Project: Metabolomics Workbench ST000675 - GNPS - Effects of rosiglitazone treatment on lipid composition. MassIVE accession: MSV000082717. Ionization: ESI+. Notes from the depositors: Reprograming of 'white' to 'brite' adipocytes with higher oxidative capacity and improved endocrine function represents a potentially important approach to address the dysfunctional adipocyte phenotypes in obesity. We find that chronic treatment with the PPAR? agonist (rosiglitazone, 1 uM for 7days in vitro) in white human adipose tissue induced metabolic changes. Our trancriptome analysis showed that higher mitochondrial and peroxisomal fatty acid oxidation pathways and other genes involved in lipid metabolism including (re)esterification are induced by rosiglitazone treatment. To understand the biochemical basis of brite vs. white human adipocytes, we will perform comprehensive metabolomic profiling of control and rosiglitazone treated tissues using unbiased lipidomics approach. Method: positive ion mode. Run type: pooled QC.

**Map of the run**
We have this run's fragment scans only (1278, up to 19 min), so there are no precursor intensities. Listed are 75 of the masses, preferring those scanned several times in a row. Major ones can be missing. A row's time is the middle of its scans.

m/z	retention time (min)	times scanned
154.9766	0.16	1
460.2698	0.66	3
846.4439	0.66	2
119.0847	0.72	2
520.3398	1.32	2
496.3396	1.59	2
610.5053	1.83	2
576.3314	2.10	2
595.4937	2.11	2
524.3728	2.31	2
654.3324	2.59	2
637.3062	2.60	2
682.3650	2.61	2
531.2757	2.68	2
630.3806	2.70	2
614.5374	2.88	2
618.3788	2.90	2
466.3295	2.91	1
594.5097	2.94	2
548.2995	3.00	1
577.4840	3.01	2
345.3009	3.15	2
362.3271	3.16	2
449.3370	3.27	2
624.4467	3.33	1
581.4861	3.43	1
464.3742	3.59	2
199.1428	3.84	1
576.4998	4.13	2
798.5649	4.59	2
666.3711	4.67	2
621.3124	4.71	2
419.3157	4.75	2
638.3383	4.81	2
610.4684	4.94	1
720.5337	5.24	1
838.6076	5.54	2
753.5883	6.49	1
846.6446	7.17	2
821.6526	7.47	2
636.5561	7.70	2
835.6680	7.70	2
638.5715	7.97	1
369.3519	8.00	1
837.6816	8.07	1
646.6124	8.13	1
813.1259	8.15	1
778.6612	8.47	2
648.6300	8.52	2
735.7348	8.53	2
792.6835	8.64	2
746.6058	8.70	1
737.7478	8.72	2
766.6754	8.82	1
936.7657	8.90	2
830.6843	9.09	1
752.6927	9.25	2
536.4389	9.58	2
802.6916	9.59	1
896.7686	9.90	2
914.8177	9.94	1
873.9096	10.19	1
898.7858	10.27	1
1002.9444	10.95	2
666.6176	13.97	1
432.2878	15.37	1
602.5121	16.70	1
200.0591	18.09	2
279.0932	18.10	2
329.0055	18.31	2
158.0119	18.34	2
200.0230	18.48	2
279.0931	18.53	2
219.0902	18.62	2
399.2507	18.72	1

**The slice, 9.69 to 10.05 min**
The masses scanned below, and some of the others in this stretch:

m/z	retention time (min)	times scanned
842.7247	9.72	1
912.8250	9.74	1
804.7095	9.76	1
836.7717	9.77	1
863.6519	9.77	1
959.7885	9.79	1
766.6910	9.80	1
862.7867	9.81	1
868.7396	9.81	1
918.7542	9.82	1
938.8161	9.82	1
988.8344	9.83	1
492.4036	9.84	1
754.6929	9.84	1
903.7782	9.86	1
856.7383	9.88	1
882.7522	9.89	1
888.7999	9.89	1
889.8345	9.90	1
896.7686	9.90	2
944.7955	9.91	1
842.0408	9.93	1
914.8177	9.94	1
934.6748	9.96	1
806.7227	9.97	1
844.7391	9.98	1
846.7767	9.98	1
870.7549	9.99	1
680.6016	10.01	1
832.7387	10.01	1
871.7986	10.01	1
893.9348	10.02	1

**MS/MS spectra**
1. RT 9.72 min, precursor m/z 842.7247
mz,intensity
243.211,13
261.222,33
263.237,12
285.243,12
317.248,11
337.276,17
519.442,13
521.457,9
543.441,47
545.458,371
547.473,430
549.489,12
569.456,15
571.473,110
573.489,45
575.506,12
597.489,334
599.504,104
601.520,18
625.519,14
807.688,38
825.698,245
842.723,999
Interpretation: triacylglycerol; TG 50:5; C53H92O6; [M+NH4]+.
Assigned peaks:
  m/z 261.222 C18H29O+
  m/z 337.276 C21H37O3+
  m/z 543.441 C35H59O4+
  m/z 545.458 C35H61O4+
  m/z 547.473 C35H63O4+
  m/z 571.473 C37H63O4+
  m/z 573.489 C37H65O4+
  m/z 597.489 C39H65O4+
  m/z 599.504 C39H67O4+
  m/z 601.520 C39H69O4+
  m/z 807.688 C53H91O5+ (H2O + NH3 lost)
  m/z 825.698 C53H93O6+ (NH3 lost)
  m/z 842.723 precursor

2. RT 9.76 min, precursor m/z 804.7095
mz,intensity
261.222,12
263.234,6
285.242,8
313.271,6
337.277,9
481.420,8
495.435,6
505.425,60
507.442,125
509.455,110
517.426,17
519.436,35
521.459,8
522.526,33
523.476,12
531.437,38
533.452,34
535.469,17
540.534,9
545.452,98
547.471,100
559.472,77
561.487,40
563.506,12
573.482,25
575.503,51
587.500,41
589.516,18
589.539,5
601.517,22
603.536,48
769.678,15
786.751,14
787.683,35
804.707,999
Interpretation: The ion is C50H94NO6+. (p = 0.98).
Assigned peaks:
  m/z 261.222 C18H29O+
  m/z 285.242 C17H33O3+
  m/z 505.425 C32H57O4+
  m/z 507.442 C32H59O4+
  m/z 509.455 C32H61O4+
  m/z 517.426 C33H57O4+
  m/z 521.459 C33H61O4+
  m/z 522.526 C34H68NO2+
  m/z 523.476 C33H63O4+
  m/z 535.469 C34H63O4+
  m/z 540.534 C34H70NO3+
  m/z 547.471 C35H63O4+
  m/z 559.472 C36H63O4+
  m/z 561.487 C36H65O4+
  m/z 563.506 C36H67O4+
  m/z 575.503 C37H67O4+
  m/z 589.516 C38H69O4+
  m/z 589.539 C35H73O6+
  m/z 601.517 C39H69O4+
  m/z 603.536 C39H71O4+
  m/z 787.683 C50H91O6+ (NH3 lost)
  m/z 804.707 precursor

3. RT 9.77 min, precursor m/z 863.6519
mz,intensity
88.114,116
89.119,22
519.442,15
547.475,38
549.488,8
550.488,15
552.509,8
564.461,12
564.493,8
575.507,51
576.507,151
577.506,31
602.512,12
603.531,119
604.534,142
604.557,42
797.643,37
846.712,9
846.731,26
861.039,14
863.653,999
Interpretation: Appears at about the same time as scan 1, and together they fit one molecule, C53H92O6, as [M+NH4]+ there and [M+K]+ here. That would make the ion C53H92KO6+.
Assigned peaks:
  m/z 519.442 C33H59O4+
  m/z 547.475 C35H63O4+
  m/z 549.488 C35H65O4+
  m/z 550.488 C37H67K+•
  m/z 575.507 C37H67O4+
  m/z 576.507 C39H69K+•
  m/z 604.534 C41H73K+•
  m/z 797.643 C49H90KO5+ (C4H2O lost)
  m/z 863.653 precursor

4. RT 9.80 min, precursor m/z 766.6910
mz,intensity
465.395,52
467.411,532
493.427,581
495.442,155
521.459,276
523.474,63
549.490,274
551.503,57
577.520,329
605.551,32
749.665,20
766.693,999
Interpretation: Lipid: TG 44:1 (C47H88O6, [M+NH4]+). Sum composition; the individual chains are not resolved.
Assigned peaks:
  m/z 465.395 C29H53O4+
  m/z 467.411 C29H55O4+
  m/z 493.427 C31H57O4+
  m/z 495.442 C31H59O4+
  m/z 521.459 C33H61O4+
  m/z 523.474 C33H63O4+
  m/z 549.490 C35H65O4+
  m/z 551.503 C35H67O4+
  m/z 577.520 C37H69O4+
  m/z 605.551 C39H73O4+
  m/z 766.693 precursor

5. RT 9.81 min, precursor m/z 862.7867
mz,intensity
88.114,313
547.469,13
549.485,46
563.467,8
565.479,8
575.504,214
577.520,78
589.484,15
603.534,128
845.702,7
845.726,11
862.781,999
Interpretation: The ion is C54H104NO6+. (p = 0.98).
Assigned peaks:
  m/z 547.469 C35H63O4+
  m/z 549.485 C35H65O4+
  m/z 575.504 C37H67O4+
  m/z 577.520 C37H69O4+
  m/z 603.534 C39H71O4+
  m/z 862.781 precursor

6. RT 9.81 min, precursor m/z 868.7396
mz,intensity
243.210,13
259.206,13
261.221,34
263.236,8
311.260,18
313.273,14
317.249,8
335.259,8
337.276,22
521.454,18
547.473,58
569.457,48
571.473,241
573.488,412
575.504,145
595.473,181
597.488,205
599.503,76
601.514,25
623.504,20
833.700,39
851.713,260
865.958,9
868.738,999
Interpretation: Lipid: TG 52:6 (C55H94O6, [M+NH4]+). Only the total of carbons and double bonds is known.
Assigned peaks:
  m/z 261.221 C18H29O+
  m/z 311.260 C19H35O3+
  m/z 337.276 C21H37O3+
  m/z 521.454 C33H61O4+
  m/z 547.473 C35H63O4+
  m/z 569.457 C37H61O4+
  m/z 571.473 C37H63O4+
  m/z 573.488 C37H65O4+
  m/z 575.504 C37H67O4+
  m/z 595.473 C39H63O4+
  m/z 597.488 C39H65O4+
  m/z 599.503 C39H67O4+
  m/z 623.504 C41H67O4+
  m/z 833.700 C55H93O5+ (H2O + NH3 lost)
  m/z 851.713 C55H95O6+ (NH3 lost)
  m/z 868.738 precursor

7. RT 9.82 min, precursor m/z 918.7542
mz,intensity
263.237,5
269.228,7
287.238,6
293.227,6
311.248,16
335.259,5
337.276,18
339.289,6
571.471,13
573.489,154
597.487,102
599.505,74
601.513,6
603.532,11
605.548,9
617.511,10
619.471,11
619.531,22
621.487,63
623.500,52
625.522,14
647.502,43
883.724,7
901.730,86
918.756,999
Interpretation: triacylglycerol; TG 56:9; C59H96O6; [M+NH4]+.
Assigned peaks:
  m/z 269.228 C20H29+
  m/z 337.276 C21H37O3+
  m/z 571.471 C37H63O4+
  m/z 573.489 C37H65O4+
  m/z 597.487 C39H65O4+
  m/z 599.505 C39H67O4+
  m/z 603.532 C39H71O4+
  m/z 605.548 C39H73O4+
  m/z 617.511 C39H69O5+
  m/z 619.471 C41H63O4+
  m/z 619.531 C39H71O5+
  m/z 621.487 C41H65O4+
  m/z 623.500 C41H67O4+
  m/z 625.522 C41H69O4+
  m/z 647.502 C43H67O4+
  m/z 883.724 C59H95O5+ (H2O + NH3 lost)
  m/z 901.730 C59H97O6+ (NH3 lost)
  m/z 918.756 precursor

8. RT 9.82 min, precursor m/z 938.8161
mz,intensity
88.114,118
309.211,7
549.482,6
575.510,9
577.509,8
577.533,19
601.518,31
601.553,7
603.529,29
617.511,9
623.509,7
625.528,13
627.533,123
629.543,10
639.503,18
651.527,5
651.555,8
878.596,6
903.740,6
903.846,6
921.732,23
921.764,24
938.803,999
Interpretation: The ion is C60H108NO6+. (p = 0.98).
Assigned peaks:
  m/z 577.533 C41H69O+
  m/z 601.518 C39H69O4+
  m/z 601.553 C40H73O3+
  m/z 617.511 C39H69O5+
  m/z 627.533 C41H71O4+
  m/z 639.503 C41H67O5+
  m/z 651.555 C40H75O6+

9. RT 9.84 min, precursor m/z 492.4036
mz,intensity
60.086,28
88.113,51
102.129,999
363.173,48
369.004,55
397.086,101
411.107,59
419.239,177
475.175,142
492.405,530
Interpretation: Fragments with one fitting formula: 102.129 C6H16N+, 88.113 C5H14N+. Candidate ion formulas, none certain: C30H54NO4+ 0.19.

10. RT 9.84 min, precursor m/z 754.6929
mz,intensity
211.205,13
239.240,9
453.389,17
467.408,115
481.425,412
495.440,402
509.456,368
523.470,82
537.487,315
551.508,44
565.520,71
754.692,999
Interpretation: triacylglycerol; TG 43:0; C46H88O6; [M+NH4]+. Sum composition; the individual chains are not resolved.
Assigned peaks:
  m/z 467.408 C29H55O4+
  m/z 481.425 C30H57O4+
  m/z 495.440 C31H59O4+
  m/z 509.456 C32H61O4+
  m/z 523.470 C33H63O4+
  m/z 537.487 C34H65O4+
  m/z 551.508 C35H67O4+
  m/z 565.520 C36H69O4+
  m/z 754.692 precursor

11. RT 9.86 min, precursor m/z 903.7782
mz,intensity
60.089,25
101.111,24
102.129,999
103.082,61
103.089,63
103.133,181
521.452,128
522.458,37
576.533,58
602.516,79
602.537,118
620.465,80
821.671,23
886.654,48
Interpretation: Best ion formula, uncertain: C55H103N2O7+. Another ion of the same compound would help confirm this. (p = 0.54).
Assigned peaks:
  m/z 102.129 C6H16N+
  m/z 521.452 C28H61N2O6+
  m/z 576.533 C37H70NO3+
  m/z 602.516 C38H68NO4+
  m/z 602.537 C35H72NO6+

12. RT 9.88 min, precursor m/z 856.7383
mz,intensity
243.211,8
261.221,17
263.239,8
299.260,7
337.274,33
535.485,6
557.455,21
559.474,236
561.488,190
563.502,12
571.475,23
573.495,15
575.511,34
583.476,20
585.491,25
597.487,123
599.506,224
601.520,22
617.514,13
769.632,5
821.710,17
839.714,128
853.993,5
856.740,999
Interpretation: Lipid: TG 51:5 (C54H94O6, [M+NH4]+).
Assigned peaks:
  m/z 261.221 C18H29O+
  m/z 337.274 C21H37O3+
  m/z 557.455 C36H61O4+
  m/z 559.474 C36H63O4+
  m/z 561.488 C36H65O4+
  m/z 563.502 C36H67O4+
  m/z 571.475 C37H63O4+
  m/z 583.476 C38H63O4+
  m/z 585.491 C38H65O4+
  m/z 597.487 C39H65O4+
  m/z 599.506 C39H67O4+
  m/z 601.520 C39H69O4+
  m/z 617.514 C39H69O5+
  m/z 839.714 C54H95O6+ (NH3 lost)
  m/z 856.740 precursor

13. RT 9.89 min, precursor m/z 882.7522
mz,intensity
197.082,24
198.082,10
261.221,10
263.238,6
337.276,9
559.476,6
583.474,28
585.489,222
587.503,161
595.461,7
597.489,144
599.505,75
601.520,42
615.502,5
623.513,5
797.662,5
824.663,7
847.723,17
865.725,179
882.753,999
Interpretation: Lipid: TG 53:6 (C56H96O6, [M+NH4]+). Sum composition; the individual chains are not resolved.
Assigned peaks:
  m/z 197.082 C10H13O4+
  m/z 261.221 C18H29O+
  m/z 583.474 C38H63O4+
  m/z 585.489 C38H65O4+
  m/z 587.503 C38H67O4+
  m/z 597.489 C39H65O4+
  m/z 599.505 C39H67O4+
  m/z 601.520 C39H69O4+
  m/z 847.723 C56H95O5+ (H2O + NH3 lost)
  m/z 865.725 C56H97O6+ (NH3 lost)
  m/z 882.753 precursor

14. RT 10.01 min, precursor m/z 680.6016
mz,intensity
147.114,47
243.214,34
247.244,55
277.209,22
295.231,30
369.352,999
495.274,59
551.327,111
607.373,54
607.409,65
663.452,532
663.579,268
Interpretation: Likely formula C45H74O3 ([M+NH4]+, ion C45H78NO3+). (p = 0.81). Likely class: Steroids and steroid derivatives. A better scan would help confirm this.
Assigned peaks:
  m/z 247.244 C18H31+
  m/z 369.352 C27H45+

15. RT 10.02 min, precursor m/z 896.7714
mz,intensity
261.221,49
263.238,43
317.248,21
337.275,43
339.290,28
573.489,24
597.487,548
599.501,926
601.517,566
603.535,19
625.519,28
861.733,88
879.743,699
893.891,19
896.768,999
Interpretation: Lipid: TG 54:6 (C57H98O6, [M+NH4]+). Sum composition; the individual chains are not resolved.
Assigned peaks:
  m/z 261.221 C18H29O+
  m/z 263.238 C18H31O+
  m/z 337.275 C21H37O3+
  m/z 597.487 C39H65O4+
  m/z 599.501 C39H67O4+
  m/z 601.517 C39H69O4+
  m/z 861.733 C57H97O5+ (H2O + NH3 lost)
  m/z 879.743 C57H99O6+ (NH3 lost)
  m/z 896.768 precursor

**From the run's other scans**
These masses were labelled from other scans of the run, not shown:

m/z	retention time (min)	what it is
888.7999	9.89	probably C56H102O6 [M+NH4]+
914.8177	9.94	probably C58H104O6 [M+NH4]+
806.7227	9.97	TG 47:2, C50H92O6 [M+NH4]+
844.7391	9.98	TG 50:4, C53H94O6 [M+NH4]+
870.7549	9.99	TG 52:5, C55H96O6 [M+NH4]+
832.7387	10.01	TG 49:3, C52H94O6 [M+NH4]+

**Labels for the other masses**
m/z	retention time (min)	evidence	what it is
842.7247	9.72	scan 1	TG 50:5, C53H92O6 [M+NH4]+
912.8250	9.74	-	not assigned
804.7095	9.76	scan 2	C50H94NO6+
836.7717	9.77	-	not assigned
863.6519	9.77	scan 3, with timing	probably [M+K]+ of the molecule that gives 842.7247 (TG 50:5)
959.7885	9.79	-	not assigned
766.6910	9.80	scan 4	TG 44:1, C47H88O6 [M+NH4]+
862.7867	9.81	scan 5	C54H104NO6+
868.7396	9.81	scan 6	TG 52:6, C55H94O6 [M+NH4]+
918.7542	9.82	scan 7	TG 56:9, C59H96O6 [M+NH4]+
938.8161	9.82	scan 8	C60H108NO6+
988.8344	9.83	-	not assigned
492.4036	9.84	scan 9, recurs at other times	not assigned (perhaps background, or a peak's tail)
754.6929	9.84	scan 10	TG 43:0, C46H88O6 [M+NH4]+
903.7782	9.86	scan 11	tentatively C55H103N2O7+
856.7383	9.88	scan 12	TG 51:5, C54H94O6 [M+NH4]+
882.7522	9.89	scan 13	TG 53:6, C56H96O6 [M+NH4]+
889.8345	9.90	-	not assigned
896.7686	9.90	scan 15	TG 54:6, C57H98O6 [M+NH4]+
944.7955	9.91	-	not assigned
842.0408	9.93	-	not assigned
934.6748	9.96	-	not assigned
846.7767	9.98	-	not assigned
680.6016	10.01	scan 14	probably C45H74O3 [M+NH4]+
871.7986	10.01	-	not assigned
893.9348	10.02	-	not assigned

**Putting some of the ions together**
- At 9.72 min, 2 masses probably come from one molecule, TG 50:5 (C53H92O6): 842.7247 [M+NH4]+ and 863.6519 [M+K]+.